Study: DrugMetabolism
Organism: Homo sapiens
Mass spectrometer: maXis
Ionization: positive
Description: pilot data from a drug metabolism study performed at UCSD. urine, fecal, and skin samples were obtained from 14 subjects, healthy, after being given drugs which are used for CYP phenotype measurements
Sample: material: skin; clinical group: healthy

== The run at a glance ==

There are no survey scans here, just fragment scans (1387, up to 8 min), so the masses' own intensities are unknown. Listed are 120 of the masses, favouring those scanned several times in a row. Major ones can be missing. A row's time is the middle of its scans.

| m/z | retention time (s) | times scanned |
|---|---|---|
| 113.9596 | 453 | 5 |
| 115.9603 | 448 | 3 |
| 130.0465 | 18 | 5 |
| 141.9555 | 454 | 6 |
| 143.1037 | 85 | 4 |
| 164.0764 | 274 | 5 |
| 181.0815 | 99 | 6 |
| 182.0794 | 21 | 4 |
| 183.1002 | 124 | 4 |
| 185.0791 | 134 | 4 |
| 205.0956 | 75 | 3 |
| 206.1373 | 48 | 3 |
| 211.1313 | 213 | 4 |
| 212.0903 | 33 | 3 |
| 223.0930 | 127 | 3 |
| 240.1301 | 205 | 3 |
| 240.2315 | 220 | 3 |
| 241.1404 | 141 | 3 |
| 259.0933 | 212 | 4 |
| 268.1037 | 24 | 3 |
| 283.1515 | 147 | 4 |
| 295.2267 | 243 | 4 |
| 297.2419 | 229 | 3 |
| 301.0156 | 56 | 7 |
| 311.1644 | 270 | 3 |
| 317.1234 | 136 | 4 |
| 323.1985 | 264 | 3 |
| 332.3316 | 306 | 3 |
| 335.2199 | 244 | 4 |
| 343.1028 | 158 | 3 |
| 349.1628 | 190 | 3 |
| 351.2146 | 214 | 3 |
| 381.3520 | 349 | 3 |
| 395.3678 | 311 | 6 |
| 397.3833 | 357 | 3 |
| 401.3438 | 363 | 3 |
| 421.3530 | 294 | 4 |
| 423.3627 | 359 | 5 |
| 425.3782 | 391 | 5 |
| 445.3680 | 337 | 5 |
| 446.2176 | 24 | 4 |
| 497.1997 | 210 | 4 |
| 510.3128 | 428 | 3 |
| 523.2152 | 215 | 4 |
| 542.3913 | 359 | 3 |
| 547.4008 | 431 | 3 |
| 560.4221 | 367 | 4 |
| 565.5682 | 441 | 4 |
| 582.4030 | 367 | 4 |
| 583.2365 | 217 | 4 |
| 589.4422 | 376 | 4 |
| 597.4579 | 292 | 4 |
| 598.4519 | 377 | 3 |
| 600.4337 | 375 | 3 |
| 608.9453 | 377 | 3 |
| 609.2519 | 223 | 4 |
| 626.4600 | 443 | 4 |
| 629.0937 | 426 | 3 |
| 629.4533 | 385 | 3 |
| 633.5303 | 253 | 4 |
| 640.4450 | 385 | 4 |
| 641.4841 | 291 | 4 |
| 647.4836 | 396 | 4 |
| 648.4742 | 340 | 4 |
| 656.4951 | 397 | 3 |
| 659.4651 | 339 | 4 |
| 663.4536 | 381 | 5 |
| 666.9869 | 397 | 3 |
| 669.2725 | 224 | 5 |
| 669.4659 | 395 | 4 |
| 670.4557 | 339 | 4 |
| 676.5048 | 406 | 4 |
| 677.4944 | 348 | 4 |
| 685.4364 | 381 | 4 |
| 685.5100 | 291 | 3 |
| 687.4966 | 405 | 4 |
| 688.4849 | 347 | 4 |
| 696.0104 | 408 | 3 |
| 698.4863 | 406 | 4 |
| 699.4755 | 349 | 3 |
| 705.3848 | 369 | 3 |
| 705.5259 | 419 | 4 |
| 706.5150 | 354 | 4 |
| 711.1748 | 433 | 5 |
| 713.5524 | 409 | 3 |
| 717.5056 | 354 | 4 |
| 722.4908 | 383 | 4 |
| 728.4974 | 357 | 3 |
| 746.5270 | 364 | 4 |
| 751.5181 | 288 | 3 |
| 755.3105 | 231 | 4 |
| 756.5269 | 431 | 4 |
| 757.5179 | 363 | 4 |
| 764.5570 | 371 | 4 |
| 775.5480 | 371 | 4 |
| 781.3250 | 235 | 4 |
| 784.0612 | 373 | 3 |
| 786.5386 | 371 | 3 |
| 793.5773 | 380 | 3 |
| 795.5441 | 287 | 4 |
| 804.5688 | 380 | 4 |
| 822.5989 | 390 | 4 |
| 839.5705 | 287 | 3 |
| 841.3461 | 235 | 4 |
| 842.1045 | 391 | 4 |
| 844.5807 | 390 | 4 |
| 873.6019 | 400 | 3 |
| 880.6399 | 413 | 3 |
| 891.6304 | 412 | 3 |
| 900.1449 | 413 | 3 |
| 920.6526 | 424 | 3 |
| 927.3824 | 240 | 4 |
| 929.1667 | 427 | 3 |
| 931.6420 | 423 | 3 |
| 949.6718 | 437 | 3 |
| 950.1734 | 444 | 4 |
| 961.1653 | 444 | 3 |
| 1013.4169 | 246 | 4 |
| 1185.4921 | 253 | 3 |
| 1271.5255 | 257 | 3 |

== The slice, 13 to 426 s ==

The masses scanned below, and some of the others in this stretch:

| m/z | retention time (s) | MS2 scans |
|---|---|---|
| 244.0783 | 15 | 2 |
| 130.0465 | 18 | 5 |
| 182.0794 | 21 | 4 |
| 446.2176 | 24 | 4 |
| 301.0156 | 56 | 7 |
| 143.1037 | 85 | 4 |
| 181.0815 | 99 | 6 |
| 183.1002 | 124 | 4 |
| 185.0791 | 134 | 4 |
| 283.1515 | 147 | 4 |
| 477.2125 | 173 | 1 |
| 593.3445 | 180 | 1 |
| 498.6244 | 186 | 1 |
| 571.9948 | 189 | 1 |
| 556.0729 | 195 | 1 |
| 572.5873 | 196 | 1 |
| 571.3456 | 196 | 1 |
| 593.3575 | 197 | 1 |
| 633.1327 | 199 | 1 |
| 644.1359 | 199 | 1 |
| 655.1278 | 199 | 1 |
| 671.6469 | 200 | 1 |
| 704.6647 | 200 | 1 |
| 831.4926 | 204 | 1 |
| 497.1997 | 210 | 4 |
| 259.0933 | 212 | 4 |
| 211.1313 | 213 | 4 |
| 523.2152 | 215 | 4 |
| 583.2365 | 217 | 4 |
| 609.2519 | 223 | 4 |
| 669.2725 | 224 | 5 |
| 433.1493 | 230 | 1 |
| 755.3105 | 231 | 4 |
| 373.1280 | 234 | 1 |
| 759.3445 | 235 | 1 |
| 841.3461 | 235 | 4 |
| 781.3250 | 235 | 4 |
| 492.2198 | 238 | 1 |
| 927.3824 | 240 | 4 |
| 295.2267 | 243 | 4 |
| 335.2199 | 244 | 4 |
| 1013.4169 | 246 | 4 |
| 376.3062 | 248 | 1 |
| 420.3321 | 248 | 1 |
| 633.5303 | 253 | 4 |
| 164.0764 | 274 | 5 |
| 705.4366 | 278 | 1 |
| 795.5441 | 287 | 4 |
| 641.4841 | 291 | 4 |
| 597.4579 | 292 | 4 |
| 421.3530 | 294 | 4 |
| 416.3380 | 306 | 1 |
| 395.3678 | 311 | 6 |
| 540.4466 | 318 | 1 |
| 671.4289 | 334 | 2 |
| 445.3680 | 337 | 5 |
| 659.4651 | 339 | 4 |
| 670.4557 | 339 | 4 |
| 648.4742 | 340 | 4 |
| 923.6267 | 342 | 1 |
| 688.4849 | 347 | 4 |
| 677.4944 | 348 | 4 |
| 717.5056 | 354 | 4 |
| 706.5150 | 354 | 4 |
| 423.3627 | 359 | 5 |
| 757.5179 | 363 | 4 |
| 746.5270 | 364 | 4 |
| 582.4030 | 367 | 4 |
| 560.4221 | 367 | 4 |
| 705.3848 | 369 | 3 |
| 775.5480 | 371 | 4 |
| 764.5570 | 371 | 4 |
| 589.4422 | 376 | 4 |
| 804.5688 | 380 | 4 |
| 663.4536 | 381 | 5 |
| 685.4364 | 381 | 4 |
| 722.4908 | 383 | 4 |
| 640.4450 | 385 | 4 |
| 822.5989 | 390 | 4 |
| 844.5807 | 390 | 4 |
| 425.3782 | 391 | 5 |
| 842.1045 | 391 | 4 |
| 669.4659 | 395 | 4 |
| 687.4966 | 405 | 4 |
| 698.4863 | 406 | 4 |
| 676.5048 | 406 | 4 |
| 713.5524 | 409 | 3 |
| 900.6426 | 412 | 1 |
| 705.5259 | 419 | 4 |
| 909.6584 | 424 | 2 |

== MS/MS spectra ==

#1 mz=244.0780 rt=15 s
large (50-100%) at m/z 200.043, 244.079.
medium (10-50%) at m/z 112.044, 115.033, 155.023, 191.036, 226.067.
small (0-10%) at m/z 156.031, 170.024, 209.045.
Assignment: Best ion formula, uncertain: C8H15NNaO6+. This ion alone may not settle the call.

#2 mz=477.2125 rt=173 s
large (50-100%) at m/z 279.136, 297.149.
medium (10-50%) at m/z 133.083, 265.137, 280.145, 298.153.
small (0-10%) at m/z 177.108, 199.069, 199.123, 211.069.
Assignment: Best ion formula, uncertain: C25H33O9+. (p = 0.83).
Assigned peaks: 279.136 C19H19O2+; 297.149 C19H21O3+

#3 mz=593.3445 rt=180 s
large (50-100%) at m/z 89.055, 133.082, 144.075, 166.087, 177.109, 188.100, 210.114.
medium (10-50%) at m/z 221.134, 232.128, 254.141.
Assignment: Fragments with one fitting formula: 144.075 C5H10N3O2+.

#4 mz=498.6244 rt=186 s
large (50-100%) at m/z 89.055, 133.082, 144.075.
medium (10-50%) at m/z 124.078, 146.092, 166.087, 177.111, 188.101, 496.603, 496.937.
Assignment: Fragments with one fitting formula: 144.075 C5H10N3O2+.

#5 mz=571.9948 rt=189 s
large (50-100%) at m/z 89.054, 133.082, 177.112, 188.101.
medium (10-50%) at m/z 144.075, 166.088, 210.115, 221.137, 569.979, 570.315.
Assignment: Unassigned.

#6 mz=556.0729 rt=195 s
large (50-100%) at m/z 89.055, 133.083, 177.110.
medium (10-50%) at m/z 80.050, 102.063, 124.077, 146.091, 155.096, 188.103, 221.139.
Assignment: Fragments with one fitting formula: 80.050 C5H6N+.

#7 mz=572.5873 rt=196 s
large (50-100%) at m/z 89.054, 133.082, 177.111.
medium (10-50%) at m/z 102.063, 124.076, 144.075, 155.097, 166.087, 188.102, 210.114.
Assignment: Fragments with one fitting formula: 144.075 C5H10N3O2+.

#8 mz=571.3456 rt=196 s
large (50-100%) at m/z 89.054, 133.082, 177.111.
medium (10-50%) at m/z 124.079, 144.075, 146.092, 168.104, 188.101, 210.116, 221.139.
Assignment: Best ion formula, uncertain: C30H51O10+. This scan alone may not settle the call. Much of the strong signal is not assigned to this ion.

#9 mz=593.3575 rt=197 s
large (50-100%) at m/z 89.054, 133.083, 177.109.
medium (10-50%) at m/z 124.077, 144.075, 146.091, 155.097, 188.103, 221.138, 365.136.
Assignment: Fragments with one fitting formula: 144.075 C5H10N3O2+, 124.077 C7H10NO+.

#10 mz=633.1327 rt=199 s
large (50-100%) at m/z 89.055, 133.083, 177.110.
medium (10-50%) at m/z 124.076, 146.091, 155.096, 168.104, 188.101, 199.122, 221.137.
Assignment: Fragments with one fitting formula: 124.076 C7H10NO+.

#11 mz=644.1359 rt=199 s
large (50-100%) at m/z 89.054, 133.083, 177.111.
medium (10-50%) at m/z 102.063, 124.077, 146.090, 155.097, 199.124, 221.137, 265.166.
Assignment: Fragments with one fitting formula: 146.090 C5H12N3O2+.

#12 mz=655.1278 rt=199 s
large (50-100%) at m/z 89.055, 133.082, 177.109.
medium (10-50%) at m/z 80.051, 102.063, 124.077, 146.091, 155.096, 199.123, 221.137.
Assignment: Fragments with one fitting formula: 124.077 C7H10NO+, 80.051 C5H6N+.

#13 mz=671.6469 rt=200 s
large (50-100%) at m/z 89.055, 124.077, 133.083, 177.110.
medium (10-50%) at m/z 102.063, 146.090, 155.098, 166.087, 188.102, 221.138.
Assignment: Fragments with one fitting formula: 146.090 C5H12N3O2+, 124.077 C7H10NO+.

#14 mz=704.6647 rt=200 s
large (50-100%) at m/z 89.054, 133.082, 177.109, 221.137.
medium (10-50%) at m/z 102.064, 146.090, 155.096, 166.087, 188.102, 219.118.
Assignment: Fragments with one fitting formula: 146.090 C5H12N3O2+, 102.064 C3H8N3O+.

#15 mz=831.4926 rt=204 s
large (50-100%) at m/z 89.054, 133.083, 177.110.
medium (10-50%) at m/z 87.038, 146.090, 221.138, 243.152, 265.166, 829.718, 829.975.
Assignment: Best ion formula, uncertain: C48H72NaO10+. This ion alone may not settle the call.

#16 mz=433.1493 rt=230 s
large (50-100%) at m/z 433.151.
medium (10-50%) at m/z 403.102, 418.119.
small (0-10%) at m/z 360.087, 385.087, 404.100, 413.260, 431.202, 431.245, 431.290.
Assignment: C22H25O9+; most likely C22H24O9 as [M+H]+. No structure assigned.

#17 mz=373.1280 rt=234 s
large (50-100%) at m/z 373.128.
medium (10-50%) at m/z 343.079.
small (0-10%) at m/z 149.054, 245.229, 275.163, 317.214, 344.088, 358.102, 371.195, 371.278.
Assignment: Best ion formula, uncertain: C20H21O7+. (p = 0.68).
Assigned peaks: 343.079 C18H15O7+ (C2H6 lost); 373.128 C20H21O7+ precursor
Chance of each structure for C20H20O7 [M+H]+: Tangeritin, COc1ccc(-c2cc(=O)c3c(OC)c(OC)c(OC)c(OC)c3o2)cc1, p=0.19; something else, p=0.81

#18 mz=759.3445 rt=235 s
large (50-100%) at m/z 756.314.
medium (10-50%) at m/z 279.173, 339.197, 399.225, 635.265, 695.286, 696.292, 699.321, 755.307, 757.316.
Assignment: Best ion formula, uncertain: C36H55O17+. This ion alone may not settle the call.

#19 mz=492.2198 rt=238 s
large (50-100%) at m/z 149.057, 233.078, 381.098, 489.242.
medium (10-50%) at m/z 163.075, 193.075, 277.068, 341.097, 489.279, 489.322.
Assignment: Best ion formula, uncertain: C25H34NO9+. This ion alone may not settle the call.

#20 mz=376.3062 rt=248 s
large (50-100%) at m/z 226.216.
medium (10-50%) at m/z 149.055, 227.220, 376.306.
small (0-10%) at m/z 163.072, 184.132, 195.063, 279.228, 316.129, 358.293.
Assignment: Best ion formula, uncertain: C20H42NO5+. (p = 0.58).
Assigned peaks: 184.132 C10H18NO2+; 226.216 C14H28NO+; 279.228 C18H31O2+; 358.293 C20H40NO4+ (H2O lost); 376.306 C20H42NO5+ precursor
Chance of each structure for C20H41NO5 [M+H]+: CCCCCCCCCCCC(=O)NCCOCCOCCOCCO, p=0.38; something else, p=0.62

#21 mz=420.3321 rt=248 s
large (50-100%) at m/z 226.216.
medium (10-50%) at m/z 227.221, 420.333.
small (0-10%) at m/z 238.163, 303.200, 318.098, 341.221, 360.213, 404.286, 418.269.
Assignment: Candidate ion formulas, none certain: C22H46NO6+, score 0.15.

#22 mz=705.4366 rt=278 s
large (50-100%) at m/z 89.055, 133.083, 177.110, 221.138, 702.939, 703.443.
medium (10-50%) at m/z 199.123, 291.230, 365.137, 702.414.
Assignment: Unknown.

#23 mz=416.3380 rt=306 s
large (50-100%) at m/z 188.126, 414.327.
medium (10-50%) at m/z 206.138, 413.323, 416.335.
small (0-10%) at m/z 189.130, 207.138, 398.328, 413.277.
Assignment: C23H46NO5+; most likely C23H45NO5 as [M+H]+. No structure assigned.

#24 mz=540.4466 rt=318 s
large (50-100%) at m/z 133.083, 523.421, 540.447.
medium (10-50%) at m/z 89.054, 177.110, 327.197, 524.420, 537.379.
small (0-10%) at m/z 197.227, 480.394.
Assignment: Best ion formula, uncertain: C28H62NO8+. This ion alone may not settle the call. (p = 0.80).
Assigned peaks: 197.227 C14H29+; 327.197 C14H31O8+; 523.421 C28H59O8+ (NH3 lost); 540.447 C28H62NO8+ precursor

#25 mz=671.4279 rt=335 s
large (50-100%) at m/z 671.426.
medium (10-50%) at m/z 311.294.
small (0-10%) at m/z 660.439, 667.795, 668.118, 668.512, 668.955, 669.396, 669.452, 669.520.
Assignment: No confident match or formula.

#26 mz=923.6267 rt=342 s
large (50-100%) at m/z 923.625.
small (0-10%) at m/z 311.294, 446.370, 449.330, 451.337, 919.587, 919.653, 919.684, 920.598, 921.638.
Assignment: Best ion formula, uncertain: C46H92NaO16+. This scan alone may not settle the call.

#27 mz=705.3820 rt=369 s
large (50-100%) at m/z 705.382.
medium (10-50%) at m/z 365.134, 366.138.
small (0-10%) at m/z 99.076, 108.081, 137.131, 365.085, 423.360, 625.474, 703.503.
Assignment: Fragments with one fitting formula: 108.081 C7H10N+.

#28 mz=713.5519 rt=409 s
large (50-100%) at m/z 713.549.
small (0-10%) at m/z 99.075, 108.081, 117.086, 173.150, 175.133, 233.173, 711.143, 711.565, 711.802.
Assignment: Fragments with one fitting formula: 108.081 C7H10N+.

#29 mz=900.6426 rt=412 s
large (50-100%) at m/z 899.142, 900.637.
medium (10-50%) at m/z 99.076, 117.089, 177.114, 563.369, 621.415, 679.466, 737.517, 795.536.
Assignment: Unassigned.

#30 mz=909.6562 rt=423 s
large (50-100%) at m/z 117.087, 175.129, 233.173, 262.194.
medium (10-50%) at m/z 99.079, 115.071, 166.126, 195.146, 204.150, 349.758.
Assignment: Not annotated.

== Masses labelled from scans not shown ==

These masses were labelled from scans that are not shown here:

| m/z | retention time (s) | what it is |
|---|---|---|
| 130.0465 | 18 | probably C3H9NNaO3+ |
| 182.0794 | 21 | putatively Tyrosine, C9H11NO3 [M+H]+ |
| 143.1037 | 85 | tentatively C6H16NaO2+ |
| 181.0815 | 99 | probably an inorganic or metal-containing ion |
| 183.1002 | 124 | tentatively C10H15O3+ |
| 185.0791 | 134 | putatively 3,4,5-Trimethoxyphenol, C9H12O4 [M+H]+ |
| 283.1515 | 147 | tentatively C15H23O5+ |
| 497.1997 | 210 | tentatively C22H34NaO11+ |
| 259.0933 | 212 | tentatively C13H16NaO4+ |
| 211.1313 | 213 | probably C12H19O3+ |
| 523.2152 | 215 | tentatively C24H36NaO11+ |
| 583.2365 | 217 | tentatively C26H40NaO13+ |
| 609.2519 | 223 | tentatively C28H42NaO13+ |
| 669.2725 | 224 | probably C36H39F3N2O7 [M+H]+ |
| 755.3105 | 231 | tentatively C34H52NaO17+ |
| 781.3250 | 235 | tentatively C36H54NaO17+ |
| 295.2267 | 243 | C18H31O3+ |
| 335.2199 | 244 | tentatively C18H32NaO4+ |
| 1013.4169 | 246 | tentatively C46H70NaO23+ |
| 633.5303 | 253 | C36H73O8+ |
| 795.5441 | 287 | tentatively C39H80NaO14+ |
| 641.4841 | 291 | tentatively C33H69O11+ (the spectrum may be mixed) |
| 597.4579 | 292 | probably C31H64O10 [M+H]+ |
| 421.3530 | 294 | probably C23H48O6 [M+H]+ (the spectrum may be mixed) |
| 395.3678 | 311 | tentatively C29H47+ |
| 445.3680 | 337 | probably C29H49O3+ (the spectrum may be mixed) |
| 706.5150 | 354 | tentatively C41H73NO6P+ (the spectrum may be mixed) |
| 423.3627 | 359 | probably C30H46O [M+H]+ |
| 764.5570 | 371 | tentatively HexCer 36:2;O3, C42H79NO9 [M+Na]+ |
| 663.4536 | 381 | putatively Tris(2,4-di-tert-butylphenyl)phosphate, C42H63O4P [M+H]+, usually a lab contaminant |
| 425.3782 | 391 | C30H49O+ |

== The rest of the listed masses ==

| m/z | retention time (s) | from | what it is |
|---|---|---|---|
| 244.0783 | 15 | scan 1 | tentatively C8H15NNaO6+ |
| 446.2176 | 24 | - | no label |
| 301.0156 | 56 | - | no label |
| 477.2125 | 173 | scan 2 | tentatively C25H33O9+ |
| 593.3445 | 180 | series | likely an ethoxylated polymer, in a series with steps of C2H4O |
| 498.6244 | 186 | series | likely an ethoxylated polymer, in a series with steps of C2H4O |
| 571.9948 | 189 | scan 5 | no label |
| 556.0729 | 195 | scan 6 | no label |
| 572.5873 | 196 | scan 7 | no label |
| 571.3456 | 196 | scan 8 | tentatively C30H51O10+ (the spectrum may be mixed) |
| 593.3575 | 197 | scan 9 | no label |
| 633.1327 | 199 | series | likely an ethoxylated polymer, in a series with steps of C2H4O |
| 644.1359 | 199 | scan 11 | no label |
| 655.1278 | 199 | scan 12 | no label |
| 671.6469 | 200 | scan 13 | no label |
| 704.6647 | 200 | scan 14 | no label |
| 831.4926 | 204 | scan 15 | tentatively C48H72NaO10+ |
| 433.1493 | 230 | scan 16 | probably C22H24O9 [M+H]+ |
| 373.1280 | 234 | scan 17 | tentatively C20H21O7+ |
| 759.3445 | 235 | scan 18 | tentatively C36H55O17+ |
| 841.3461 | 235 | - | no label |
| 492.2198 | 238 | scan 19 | tentatively C25H34NO9+ |
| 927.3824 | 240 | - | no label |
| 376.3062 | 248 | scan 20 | tentatively C20H42NO5+ |
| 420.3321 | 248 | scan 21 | no label |
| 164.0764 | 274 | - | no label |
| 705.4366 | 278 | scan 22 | no label |
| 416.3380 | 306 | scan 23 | probably C23H45NO5 [M+H]+ |
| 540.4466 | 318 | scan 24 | tentatively C28H62NO8+ |
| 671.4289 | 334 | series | likely an ethoxylated polymer, in a series with steps of C2H4O |
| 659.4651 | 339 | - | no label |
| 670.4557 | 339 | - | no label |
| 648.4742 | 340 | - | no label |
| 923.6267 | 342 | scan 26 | tentatively C46H92NaO16+ |
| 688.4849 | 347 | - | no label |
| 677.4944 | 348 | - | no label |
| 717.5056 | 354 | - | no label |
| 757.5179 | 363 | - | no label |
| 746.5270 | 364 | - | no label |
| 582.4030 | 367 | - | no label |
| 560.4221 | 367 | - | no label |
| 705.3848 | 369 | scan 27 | no label |
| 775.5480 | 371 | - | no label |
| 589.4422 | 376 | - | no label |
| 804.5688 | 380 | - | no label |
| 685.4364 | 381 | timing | probably [M+Na]+ of the molecule that gives 663.4536 (putatively Tris(2,4-di-tert-butylphenyl)phosphate), usually a lab contaminant |
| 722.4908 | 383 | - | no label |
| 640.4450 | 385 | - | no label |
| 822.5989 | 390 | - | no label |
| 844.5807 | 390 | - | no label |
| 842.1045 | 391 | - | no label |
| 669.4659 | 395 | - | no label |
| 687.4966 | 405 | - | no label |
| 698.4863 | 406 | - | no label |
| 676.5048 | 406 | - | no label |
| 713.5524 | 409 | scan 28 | no label |
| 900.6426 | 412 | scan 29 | no label |
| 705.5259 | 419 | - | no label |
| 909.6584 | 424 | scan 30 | no label |

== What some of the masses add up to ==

- At 381 s, 2 masses probably come from one molecule, putatively Tris(2,4-di-tert-butylphenyl)phosphate (C42H63O4P), usually a lab contaminant: 663.4536 [M+H]+ and 685.4364 [M+Na]+.